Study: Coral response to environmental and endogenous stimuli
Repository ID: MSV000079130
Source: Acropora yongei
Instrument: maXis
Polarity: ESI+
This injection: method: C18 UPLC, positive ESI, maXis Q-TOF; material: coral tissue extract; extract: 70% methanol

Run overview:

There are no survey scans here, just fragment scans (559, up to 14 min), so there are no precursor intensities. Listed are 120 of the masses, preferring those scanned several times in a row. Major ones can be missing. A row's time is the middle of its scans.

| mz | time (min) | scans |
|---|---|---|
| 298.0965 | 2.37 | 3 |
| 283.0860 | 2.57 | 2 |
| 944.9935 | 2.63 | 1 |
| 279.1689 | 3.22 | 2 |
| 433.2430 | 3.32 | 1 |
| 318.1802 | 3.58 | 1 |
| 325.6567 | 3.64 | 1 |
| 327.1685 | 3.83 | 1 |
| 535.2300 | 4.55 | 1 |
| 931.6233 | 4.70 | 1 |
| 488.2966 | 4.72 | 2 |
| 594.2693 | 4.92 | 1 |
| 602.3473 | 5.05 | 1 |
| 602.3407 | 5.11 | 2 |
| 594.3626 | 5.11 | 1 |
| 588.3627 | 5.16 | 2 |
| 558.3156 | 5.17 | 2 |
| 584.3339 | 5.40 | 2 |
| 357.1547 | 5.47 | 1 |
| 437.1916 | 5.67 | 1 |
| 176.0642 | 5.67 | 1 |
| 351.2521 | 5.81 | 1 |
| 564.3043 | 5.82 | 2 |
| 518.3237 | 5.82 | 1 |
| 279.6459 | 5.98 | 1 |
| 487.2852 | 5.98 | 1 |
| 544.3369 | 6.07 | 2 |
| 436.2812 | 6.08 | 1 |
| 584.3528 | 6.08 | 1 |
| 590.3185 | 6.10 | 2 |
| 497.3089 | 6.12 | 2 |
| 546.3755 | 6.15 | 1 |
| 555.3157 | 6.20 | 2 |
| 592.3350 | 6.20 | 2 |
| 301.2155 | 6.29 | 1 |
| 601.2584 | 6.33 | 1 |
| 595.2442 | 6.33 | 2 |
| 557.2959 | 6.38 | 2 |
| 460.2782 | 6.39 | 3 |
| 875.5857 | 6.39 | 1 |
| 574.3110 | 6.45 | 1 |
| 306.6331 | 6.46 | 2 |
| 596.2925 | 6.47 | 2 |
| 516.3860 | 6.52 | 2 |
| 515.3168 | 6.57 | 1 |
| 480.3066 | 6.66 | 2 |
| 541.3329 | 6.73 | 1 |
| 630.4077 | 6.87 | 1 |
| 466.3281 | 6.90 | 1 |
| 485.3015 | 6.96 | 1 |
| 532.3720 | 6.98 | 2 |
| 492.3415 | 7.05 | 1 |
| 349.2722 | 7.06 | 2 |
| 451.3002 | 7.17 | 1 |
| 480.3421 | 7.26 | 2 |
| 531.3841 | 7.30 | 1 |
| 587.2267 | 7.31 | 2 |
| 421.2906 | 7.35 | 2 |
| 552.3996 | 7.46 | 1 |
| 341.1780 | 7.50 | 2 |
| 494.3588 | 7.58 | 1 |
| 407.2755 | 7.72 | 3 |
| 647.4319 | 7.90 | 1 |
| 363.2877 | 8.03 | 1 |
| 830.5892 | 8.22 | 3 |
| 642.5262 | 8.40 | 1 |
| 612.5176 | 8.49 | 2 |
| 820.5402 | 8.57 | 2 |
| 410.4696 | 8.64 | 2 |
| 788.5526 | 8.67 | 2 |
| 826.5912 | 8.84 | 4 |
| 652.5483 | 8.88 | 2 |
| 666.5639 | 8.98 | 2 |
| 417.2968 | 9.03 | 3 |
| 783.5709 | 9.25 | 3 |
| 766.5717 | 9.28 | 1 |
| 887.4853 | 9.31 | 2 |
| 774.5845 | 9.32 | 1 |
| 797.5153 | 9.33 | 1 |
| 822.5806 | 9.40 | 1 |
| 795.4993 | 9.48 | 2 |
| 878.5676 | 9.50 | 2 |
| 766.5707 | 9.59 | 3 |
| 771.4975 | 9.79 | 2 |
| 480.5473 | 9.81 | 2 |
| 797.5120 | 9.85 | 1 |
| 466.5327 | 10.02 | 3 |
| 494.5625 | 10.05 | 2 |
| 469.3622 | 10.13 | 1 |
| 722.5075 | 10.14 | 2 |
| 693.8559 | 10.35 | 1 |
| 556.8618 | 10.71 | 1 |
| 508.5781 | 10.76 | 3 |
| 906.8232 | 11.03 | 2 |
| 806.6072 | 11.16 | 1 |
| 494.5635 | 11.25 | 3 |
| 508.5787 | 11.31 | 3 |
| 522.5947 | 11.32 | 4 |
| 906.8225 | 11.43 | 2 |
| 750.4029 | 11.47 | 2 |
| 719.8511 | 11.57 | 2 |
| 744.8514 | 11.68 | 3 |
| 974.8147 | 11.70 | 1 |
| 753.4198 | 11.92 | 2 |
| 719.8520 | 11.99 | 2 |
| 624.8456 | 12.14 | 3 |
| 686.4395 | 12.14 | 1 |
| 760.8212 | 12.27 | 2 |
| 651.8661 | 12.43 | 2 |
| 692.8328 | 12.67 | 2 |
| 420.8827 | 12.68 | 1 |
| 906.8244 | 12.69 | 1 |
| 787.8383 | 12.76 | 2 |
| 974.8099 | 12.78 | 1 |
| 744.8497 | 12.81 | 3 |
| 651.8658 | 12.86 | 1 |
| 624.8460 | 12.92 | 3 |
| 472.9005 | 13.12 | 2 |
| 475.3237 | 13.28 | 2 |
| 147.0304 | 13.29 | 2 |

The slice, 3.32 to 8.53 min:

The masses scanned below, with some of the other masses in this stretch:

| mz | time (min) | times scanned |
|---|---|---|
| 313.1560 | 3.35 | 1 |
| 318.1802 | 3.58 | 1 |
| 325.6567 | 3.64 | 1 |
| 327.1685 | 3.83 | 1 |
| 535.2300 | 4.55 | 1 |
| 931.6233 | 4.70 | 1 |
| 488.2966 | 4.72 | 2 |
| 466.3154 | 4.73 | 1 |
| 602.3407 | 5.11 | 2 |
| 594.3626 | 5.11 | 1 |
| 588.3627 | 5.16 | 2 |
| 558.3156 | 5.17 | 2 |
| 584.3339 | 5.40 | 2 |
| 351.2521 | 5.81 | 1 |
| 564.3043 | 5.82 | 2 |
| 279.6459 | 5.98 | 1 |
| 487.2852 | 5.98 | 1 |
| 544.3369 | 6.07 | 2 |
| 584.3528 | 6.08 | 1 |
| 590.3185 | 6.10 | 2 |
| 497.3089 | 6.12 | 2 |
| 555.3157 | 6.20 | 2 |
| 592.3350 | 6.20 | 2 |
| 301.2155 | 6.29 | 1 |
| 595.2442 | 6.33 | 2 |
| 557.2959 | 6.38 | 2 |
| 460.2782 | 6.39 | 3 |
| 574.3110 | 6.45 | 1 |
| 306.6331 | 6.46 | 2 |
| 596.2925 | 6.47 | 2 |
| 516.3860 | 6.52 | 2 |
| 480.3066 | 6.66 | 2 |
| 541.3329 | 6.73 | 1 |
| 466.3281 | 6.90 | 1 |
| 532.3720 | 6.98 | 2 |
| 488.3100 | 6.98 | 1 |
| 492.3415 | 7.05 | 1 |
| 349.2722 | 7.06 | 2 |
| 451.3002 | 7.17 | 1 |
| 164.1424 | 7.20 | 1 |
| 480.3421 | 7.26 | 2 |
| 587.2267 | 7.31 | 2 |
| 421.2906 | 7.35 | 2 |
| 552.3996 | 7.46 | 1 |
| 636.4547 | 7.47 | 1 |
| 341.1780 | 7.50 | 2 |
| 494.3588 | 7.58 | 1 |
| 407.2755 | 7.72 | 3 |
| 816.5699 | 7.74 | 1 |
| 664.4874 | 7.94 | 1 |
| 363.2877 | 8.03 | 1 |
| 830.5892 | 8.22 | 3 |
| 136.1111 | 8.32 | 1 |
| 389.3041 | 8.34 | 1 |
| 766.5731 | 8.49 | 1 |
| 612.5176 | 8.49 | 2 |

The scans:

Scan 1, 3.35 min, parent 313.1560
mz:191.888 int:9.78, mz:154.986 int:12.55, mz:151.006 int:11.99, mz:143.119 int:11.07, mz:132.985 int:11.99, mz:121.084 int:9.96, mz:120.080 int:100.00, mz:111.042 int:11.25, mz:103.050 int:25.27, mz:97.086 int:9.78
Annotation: C18H21N2O3+; most likely C18H20N2O3 as [M+H]+. No structure assigned. Likely class: Carboxylic acids and derivatives.
Candidates for C18H20N2O3 [M+H]+, with the chance of each:
Phe-Phe, NC(Cc1ccccc1)C(=O)NC(Cc1ccccc1)C(=O)O (0.34)
Cc1ccc(NC(=O)NC(Cc2ccccc2)C(=O)O)cc1C (0.09)
other (0.57)
Peak formulas, by exact mass:
m/z 103.050 C3H7N2O2+
m/z 120.080 C8H10N+
m/z 143.119 C7H15N2O+

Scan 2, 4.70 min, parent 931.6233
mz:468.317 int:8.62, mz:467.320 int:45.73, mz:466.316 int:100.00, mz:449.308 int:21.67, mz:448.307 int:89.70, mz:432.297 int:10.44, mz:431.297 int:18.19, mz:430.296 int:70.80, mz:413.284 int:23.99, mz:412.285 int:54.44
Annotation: Ion formula C52H87N2O12+; adduct and structure open. Likely class: Steroids and steroid derivatives.
Peak formulas, by exact mass:
m/z 412.285 C26H38NO3+
m/z 430.296 C26H40NO4+
m/z 432.297 C22H42NO7+
m/z 448.307 C26H42NO5+
m/z 466.316 C26H44NO6+
m/z 468.317 C22H46NO9+

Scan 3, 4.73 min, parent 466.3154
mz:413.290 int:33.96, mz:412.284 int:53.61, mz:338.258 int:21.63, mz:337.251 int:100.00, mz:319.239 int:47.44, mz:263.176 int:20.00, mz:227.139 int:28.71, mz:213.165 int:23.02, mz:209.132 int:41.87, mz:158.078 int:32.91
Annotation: Likely glycocholic acid, CC(CCC(=O)NCC(=O)O)C1CCC2C3C(O)CC4CC(O)CCC4(C)C3CC(O)C12C (C26H43NO6, [M+H]+). Likely class: Steroids and steroid derivatives.
Candidates for C26H43NO6 [M+H]+, with the chance of each:
glycocholic acid, CC(CCC(=O)NCC(=O)O)C1CCC2C3C(O)CC4CC(O)CCC4(C)C3CC(O)C12C (0.85)
other (0.15)
Peak formulas, by exact mass:
m/z 209.132 C16H17+
m/z 213.165 C16H21+
m/z 319.239 C24H31+
m/z 337.251 C24H33O+
m/z 412.284 C26H38NO3+ (loss of 3 H2O)
m/z 413.290 C23H41O6+ (loss of C3H3N)

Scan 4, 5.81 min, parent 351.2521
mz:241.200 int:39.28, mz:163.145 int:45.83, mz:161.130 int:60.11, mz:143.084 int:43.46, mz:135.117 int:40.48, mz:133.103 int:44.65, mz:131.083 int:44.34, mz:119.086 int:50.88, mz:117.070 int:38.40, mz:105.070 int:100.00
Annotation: Ion formula C21H35O4+; adduct and structure open.
Peak formulas, by exact mass:
m/z 105.070 C8H9+
m/z 117.070 C9H9+
m/z 119.086 C9H11+
m/z 133.103 C10H13+
m/z 135.117 C10H15+
m/z 143.084 C11H11+

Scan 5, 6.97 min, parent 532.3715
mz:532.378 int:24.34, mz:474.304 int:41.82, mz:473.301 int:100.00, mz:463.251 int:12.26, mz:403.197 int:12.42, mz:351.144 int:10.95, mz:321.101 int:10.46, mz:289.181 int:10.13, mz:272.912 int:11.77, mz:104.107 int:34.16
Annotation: Ion formula probably C26H56NNaO6P+. Likely class: Glycerophospholipids.
Peak formulas, by exact mass:
m/z 104.107 C5H14NO+
m/z 473.301 C23H47NaO6P+ (loss of C3H9N)
m/z 532.378 precursor

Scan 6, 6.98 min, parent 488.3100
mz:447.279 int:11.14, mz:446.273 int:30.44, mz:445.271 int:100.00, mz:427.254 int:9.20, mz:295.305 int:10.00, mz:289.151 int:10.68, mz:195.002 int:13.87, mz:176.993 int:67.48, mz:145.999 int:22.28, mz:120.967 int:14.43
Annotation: Tentatively the lipid LPE O-18:1 (C23H48NO6P, [M+Na]+).
Peak formulas, by exact mass:
m/z 120.967 C2H2O4P+
m/z 427.254 C21H41NaO5P+ (loss of C2H7NO)
m/z 445.271 C21H43NaO6P+ (loss of C2H5N)

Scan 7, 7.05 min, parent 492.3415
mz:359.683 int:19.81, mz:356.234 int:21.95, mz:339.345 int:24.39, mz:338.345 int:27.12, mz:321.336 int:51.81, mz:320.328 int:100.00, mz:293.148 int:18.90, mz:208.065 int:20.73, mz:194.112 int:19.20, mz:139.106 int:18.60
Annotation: Ion formula probably C25H51NO6P+. A better scan would help confirm this.

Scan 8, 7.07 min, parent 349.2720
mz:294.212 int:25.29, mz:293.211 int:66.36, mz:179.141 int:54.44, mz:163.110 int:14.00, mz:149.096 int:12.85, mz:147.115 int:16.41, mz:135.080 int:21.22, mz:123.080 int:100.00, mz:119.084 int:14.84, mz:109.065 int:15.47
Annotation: Ion formula probably C22H37O3+.
Candidates for C22H36O3 [M+H]+, with the chance of each:
CCCC=Cc1oc(CCCCCCCCCCC(=O)O)c(C)c1C (0.14)
12,15-Epoxy-13,14-dimethyleicosa-10,12,14-trienoic acid, CCCCCc1oc(C=CCCCCCCCCC(=O)O)c(C)c1C (0.06)
CC(=O)OCC(=CC=O)CCC=C(C)CCC1C(C)CCCC1(C)C (0.04)
other (0.76)
Peak formulas, by exact mass:
m/z 109.065 C7H9O+
m/z 119.084 C9H11+
m/z 123.080 C8H11O+
m/z 135.080 C9H11O+
m/z 147.115 C11H15+
m/z 149.096 C10H13O+
m/z 163.110 C11H15O+
m/z 179.141 C12H19O+
m/z 293.211 C18H29O3+ (loss of C4H8)

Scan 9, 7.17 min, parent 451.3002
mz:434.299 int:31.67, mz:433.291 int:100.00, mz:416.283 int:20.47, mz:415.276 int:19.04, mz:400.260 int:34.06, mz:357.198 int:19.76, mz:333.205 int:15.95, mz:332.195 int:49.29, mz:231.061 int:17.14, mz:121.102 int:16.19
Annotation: Ion formula probably C24H44NaO6+. A better scan would help confirm this.
Peak formulas, by exact mass:
m/z 121.102 C9H13+
m/z 333.205 C18H30NaO4+
m/z 433.291 C24H42NaO5+ (loss of H2O)

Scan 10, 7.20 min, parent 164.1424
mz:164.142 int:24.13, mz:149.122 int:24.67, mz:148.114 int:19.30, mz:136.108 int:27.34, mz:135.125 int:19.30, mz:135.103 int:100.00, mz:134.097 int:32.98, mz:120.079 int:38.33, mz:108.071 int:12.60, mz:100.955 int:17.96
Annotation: Ion formula probably C11H18N+. A better scan would help confirm this.

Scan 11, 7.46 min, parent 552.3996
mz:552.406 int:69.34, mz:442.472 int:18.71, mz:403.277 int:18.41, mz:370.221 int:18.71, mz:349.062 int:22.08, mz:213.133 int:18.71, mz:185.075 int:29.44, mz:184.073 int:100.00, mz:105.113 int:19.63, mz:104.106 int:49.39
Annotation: Ion formula probably C28H59NO7P+.

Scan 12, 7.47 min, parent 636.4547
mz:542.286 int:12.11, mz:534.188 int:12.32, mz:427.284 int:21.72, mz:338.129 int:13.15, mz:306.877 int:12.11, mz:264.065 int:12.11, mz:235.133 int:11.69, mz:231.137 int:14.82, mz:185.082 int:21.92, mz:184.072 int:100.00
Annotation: C33H67NO8P+; most likely C33H66NO8P as [M+H]+. No structure assigned. Likely class: Glycerophospholipids.
Peak formulas, by exact mass:
m/z 184.072 C5H15NO4P+
m/z 185.082 C9H13O4+
m/z 231.137 C15H19O2+
m/z 235.133 C14H19O3+
m/z 427.284 C20H44O7P+

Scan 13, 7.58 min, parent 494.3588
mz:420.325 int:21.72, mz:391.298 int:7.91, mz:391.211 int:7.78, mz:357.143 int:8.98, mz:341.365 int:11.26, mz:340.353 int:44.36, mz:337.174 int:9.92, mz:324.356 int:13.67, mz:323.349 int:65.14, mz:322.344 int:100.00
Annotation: Probably LPE O-20:1, C25H52NO6P, as [M+H]+.
Peak formulas, by exact mass:
m/z 322.344 C22H44N+
m/z 337.174 C15H30O6P+
m/z 391.298 C21H44O4P+
m/z 420.325 C22H47NO4P+ (loss of C3H6O2)

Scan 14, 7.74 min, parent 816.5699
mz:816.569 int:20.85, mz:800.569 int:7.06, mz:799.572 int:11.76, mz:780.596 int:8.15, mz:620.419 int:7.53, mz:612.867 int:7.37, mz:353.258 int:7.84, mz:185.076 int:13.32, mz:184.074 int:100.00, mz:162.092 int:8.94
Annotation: Tentatively the lipid PC 36:3;O2 (C44H82NO10P, [M+H]+). A better scan would help confirm this.
Peak formulas, by exact mass:
m/z 162.092 C10H12NO+
m/z 816.569 precursor

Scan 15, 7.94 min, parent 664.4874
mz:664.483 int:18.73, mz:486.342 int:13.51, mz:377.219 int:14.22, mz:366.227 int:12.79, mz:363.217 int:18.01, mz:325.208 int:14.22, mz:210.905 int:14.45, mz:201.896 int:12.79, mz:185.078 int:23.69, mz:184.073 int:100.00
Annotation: Tentatively the lipid PC 27:0 (C35H70NO8P, [M+H]+).

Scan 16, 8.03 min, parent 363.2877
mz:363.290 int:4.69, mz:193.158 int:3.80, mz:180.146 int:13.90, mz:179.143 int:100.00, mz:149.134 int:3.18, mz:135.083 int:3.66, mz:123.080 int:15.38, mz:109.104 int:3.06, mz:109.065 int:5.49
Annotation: C23H39O3+; most likely C23H38O3 as [M+H]+. No structure assigned.
Candidates for C23H38O3 [M+H]+, with the chance of each:
methyl 11-(3,4-dimethyl-5-pentylfuran-2-yl)undec-10-enoate, CCCCCc1oc(C=CCCCCCCCCC(=O)OC)c(C)c1C (0.36)
other (0.64)
Peak formulas, by exact mass:
m/z 109.065 C7H9O+
m/z 123.080 C8H11O+
m/z 179.143 C12H19O+
m/z 363.290 precursor

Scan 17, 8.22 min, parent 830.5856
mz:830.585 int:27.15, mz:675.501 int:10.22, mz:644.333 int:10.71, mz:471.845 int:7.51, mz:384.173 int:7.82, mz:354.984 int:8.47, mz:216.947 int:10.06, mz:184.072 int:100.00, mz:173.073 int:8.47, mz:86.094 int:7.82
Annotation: Ion formula probably C45H85NO10P+.
Peak formulas, by exact mass:
m/z 184.072 C5H15NO4P+
m/z 830.585 precursor

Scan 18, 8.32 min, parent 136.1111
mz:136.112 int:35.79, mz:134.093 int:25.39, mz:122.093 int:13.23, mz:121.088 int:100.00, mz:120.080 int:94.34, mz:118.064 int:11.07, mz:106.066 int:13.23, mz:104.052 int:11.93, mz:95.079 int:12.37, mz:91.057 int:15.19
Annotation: Ion formula probably C9H14N+. A better scan would help confirm this.
Peak formulas, by exact mass:
m/z 106.066 C7H8N+ (loss of C2H6)
m/z 120.080 C8H10N+ (loss of CH4)
m/z 136.112 precursor

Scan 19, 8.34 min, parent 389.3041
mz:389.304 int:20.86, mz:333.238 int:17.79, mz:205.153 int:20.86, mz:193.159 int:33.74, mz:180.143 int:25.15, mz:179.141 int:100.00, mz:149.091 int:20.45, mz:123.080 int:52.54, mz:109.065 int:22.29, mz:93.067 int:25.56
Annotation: Ion formula probably C25H41O3+.
Peak formulas, by exact mass:
m/z 109.065 C7H9O+
m/z 123.080 C8H11O+
m/z 179.141 C12H19O+
m/z 193.159 C13H21O+
m/z 389.304 precursor

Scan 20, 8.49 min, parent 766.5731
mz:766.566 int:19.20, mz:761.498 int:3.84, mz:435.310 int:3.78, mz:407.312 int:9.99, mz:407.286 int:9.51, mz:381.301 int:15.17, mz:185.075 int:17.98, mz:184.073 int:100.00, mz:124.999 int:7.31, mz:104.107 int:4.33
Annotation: Ion formula C44H81NO7P+; adduct and structure open. Likely class: Glycerophospholipids.
Peak formulas, by exact mass:
m/z 104.107 C5H14NO+
m/z 124.999 C2H6O4P+
m/z 184.073 C5H15NO4P+
m/z 381.301 C23H41O4+
m/z 766.566 precursor

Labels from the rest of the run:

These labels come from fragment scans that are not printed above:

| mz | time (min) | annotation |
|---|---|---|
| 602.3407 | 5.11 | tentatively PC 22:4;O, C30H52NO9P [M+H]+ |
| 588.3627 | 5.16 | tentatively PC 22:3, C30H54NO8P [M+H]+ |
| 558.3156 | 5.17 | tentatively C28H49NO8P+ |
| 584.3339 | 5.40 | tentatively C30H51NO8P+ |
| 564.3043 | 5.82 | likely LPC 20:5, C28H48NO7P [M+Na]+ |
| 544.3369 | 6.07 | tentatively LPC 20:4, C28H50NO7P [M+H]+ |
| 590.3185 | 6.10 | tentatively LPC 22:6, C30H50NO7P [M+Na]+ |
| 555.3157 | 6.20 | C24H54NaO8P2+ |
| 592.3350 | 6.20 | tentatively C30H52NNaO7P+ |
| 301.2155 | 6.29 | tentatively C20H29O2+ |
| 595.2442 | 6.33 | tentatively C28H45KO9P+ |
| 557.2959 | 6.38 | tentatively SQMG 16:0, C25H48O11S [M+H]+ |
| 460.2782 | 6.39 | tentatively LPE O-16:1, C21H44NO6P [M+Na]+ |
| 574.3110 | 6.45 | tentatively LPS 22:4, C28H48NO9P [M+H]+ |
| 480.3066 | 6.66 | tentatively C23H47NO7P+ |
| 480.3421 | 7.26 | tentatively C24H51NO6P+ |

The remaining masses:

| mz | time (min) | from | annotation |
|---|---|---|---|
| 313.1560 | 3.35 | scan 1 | probably C18H20N2O3 [M+H]+ |
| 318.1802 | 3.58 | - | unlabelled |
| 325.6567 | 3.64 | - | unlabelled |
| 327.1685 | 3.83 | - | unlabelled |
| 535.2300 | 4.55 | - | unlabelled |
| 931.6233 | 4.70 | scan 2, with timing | probably [2M+H]+ of the molecule that gives 466.3154 (likely glycocholic acid) |
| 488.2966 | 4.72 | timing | probably [M+Na]+ of the molecule that gives 466.3154 (likely glycocholic acid) |
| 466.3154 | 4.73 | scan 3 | likely glycocholic acid, C26H43NO6 [M+H]+ |
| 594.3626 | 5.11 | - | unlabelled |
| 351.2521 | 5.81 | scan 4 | C21H35O4+ |
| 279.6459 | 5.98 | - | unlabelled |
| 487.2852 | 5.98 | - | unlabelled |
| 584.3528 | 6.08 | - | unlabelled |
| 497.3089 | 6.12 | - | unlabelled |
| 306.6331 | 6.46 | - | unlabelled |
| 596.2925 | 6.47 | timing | probably [M+Na]+ of the molecule that gives 574.3110 (tentatively LPS 22:4) |
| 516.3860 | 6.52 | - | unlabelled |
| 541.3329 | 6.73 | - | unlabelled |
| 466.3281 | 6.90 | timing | probably [M+H]+ of the molecule that gives 488.3100 (tentatively LPE O-18:1) |
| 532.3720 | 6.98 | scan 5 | tentatively C26H56NNaO6P+ |
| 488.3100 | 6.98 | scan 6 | tentatively LPE O-18:1, C23H48NO6P [M+Na]+ |
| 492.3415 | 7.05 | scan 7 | tentatively C25H51NO6P+ |
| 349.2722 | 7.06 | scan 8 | tentatively C22H37O3+ |
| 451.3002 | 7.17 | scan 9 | tentatively C24H44NaO6+ |
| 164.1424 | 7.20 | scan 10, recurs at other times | tentatively C11H18N+ (perhaps background, or a peak's tail) |
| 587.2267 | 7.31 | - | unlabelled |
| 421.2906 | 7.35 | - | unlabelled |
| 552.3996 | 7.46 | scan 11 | tentatively C28H59NO7P+ |
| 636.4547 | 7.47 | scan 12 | probably C33H66NO8P [M+H]+ |
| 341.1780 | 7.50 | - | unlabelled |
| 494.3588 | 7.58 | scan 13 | likely LPE O-20:1, C25H52NO6P [M+H]+ |
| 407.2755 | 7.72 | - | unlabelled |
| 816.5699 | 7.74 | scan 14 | tentatively PC 36:3;O2, C44H82NO10P [M+H]+ |
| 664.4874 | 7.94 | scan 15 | tentatively PC 27:0, C35H70NO8P [M+H]+ |
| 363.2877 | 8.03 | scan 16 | probably C23H38O3 [M+H]+ |
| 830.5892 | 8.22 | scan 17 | tentatively C45H85NO10P+ |
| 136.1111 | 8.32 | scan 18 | tentatively C9H14N+ |
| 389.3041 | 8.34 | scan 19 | tentatively C25H41O3+ |
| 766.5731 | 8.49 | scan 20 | C44H81NO7P+ |
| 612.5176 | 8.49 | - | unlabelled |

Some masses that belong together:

- At 4.73 min, 3 masses probably come from one molecule, likely glycocholic acid (C26H43NO6): 466.3154 [M+H]+, 488.2966 [M+Na]+ and 931.6233 [2M+H]+.
- At 6.45 min, 2 masses probably come from one molecule, tentatively LPS 22:4 (C28H48NO9P): 574.3110 [M+H]+ and 596.2925 [M+Na]+.
- At 6.98 min, 2 masses probably come from one molecule, tentatively LPE O-18:1 (C23H48NO6P): 488.3100 [M+Na]+ and 466.3281 [M+H]+.